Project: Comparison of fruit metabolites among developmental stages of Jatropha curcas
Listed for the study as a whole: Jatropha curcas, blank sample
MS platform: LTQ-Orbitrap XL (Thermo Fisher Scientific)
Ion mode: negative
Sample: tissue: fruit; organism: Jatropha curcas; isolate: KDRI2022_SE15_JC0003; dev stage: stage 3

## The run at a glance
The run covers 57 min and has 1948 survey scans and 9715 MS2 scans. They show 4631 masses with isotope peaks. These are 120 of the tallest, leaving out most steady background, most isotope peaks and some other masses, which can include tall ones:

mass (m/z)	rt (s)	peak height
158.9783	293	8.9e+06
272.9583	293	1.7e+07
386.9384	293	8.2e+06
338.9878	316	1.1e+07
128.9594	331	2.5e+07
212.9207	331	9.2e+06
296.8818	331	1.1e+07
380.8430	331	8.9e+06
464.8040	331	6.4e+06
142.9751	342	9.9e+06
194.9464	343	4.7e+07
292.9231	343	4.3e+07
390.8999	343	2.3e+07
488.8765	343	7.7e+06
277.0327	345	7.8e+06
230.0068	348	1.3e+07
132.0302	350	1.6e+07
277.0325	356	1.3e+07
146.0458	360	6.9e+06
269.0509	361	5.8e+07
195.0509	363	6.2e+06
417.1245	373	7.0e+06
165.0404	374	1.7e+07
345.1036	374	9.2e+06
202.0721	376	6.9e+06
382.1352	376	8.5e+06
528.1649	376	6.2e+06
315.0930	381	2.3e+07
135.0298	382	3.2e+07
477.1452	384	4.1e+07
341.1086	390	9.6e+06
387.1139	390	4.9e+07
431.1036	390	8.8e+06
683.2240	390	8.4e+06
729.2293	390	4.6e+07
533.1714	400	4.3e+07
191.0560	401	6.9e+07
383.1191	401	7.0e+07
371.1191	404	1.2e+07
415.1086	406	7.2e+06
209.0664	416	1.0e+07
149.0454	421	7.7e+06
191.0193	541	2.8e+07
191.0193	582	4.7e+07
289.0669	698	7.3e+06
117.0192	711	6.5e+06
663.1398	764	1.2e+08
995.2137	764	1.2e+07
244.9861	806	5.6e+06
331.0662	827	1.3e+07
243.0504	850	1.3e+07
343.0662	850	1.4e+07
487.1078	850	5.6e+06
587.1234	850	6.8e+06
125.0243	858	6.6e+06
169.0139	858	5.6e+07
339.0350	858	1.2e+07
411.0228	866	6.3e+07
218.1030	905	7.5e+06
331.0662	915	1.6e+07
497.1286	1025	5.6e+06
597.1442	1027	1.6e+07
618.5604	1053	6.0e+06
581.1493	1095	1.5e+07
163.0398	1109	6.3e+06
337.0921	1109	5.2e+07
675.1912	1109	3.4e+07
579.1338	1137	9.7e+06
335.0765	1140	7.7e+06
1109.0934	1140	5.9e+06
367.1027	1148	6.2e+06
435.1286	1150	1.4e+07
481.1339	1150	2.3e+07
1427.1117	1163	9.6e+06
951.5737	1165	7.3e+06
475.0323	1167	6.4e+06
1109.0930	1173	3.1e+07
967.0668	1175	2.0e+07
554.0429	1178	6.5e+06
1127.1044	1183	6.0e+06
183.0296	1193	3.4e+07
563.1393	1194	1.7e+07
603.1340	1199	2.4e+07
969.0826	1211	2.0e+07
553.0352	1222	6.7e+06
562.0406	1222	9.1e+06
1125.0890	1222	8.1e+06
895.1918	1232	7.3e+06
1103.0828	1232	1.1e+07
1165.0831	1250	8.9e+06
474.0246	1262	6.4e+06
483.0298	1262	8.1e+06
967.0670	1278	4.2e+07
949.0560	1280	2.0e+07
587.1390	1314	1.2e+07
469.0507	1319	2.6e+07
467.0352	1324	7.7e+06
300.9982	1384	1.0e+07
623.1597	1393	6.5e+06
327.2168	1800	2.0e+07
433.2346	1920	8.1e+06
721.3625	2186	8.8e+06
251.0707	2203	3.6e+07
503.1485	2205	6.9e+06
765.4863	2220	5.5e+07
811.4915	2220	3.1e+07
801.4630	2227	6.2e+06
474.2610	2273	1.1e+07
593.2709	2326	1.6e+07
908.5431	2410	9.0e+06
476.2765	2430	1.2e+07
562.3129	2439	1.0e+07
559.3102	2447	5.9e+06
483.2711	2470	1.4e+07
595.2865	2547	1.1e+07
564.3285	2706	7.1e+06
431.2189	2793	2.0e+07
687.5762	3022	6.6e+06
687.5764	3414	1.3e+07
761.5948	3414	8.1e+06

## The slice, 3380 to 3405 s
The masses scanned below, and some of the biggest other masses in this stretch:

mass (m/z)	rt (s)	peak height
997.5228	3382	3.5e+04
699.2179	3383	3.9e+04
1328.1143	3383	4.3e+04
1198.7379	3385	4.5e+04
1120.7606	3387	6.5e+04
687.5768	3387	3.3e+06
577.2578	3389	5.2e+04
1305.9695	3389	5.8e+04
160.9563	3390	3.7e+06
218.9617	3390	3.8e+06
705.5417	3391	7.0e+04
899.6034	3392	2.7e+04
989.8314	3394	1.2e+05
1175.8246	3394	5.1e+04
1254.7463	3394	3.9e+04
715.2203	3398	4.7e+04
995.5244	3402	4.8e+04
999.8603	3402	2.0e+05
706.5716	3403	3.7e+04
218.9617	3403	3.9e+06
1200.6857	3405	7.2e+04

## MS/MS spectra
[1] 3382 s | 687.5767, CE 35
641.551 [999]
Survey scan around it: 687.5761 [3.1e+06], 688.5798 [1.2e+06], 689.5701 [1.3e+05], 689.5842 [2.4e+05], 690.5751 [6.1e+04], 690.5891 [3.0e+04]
Likely inorganic or metal-containing ion. A better scan would help confirm this.

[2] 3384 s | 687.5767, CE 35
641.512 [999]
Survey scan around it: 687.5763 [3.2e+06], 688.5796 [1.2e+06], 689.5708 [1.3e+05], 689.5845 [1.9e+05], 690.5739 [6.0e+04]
Likely inorganic or metal-containing ion. A better scan would help confirm this.

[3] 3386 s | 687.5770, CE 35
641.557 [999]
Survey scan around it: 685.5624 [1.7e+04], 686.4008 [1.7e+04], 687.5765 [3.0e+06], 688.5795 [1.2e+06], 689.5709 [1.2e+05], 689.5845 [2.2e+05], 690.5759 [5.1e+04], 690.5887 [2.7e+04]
Likely inorganic or metal-containing ion. A better scan would help confirm this.

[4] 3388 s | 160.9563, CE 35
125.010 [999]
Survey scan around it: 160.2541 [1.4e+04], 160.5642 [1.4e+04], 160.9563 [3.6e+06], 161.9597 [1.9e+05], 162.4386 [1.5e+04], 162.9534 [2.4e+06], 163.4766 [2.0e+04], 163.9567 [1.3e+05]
Composition C6H3Cl2O-; not identified further. A better scan would help confirm this. Much of the strong signal is not assigned to this ion.

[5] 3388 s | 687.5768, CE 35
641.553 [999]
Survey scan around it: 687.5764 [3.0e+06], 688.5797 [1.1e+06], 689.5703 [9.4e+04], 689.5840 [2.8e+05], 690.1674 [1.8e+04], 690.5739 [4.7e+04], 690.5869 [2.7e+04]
Likely inorganic or metal-containing ion. A better scan would help confirm this.

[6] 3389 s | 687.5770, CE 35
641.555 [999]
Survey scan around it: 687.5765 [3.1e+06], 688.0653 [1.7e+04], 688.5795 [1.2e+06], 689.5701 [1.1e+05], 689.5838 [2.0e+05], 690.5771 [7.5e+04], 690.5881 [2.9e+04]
Likely inorganic or metal-containing ion. A better scan would help confirm this.

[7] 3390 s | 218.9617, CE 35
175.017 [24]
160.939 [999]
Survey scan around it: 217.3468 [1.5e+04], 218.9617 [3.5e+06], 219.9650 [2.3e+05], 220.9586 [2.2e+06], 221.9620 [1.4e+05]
Best ion formula, uncertain: C8H5Cl2O3-. Much of the strong signal is not assigned to this ion.

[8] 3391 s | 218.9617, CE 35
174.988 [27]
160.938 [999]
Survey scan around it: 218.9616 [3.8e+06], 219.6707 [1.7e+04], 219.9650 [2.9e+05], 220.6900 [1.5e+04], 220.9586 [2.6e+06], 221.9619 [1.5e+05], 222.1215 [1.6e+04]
Composition C8H5Cl2O3-; not identified further. A better scan would help confirm this. Much of the strong signal is not assigned to this ion.

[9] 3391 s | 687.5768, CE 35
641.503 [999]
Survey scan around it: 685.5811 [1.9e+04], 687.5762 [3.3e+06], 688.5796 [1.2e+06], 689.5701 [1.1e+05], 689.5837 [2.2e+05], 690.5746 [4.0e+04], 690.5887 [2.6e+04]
Likely inorganic or metal-containing ion. A better scan would help confirm this.

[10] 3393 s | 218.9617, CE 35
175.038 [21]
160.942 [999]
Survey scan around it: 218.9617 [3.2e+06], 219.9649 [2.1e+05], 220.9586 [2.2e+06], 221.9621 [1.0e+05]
Composition C8H5Cl2O3-; not identified further. A better scan would help confirm this. Much of the strong signal is not assigned to this ion.

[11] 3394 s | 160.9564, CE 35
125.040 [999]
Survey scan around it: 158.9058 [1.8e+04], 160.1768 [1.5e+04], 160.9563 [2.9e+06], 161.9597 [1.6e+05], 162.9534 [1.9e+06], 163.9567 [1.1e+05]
Composition C6H3Cl2O-; not identified further. A better scan would help confirm this. Much of the strong signal is not assigned to this ion.

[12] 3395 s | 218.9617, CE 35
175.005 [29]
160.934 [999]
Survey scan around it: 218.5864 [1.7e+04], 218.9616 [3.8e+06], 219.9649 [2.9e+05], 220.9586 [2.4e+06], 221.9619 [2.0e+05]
Composition C8H5Cl2O3-; not identified further. A better scan would help confirm this. Much of the strong signal is not assigned to this ion.

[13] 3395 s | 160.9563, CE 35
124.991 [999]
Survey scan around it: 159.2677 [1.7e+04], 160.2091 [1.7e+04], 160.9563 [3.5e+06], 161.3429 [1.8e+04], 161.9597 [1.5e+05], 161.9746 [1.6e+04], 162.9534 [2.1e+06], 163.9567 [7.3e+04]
Composition C6H3Cl2O-; not identified further. A better scan would help confirm this. Much of the strong signal is not assigned to this ion.

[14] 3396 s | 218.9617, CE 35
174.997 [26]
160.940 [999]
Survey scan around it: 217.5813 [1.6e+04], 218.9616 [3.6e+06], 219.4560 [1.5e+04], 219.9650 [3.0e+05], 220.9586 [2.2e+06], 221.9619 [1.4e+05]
Composition C8H5Cl2O3-; not identified further. A better scan would help confirm this. Much of the strong signal is not assigned to this ion.

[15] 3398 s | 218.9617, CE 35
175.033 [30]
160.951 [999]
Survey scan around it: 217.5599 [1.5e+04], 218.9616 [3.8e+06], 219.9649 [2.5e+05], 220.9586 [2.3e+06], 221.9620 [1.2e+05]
Best ion formula, uncertain: C8H5Cl2O3-. Much of the strong signal is not assigned to this ion.

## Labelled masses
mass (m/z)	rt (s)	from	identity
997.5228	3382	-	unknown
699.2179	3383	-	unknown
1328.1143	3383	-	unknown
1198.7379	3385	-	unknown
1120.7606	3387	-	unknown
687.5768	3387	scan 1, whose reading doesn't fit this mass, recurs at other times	unknown (perhaps background, or a peak's tail)
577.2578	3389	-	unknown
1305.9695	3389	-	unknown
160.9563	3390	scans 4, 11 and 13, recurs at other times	probably C6H3Cl2O- (the spectrum may be mixed) (perhaps background, or a peak's tail)
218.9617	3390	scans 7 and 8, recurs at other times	tentatively C8H5Cl2O3- (the spectrum may be mixed) (perhaps background, or a peak's tail)
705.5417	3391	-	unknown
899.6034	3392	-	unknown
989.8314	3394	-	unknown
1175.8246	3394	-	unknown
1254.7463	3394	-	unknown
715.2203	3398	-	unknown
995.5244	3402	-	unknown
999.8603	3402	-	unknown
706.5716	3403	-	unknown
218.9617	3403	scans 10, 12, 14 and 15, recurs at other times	probably C8H5Cl2O3- (the spectrum may be mixed) (perhaps background, or a peak's tail)
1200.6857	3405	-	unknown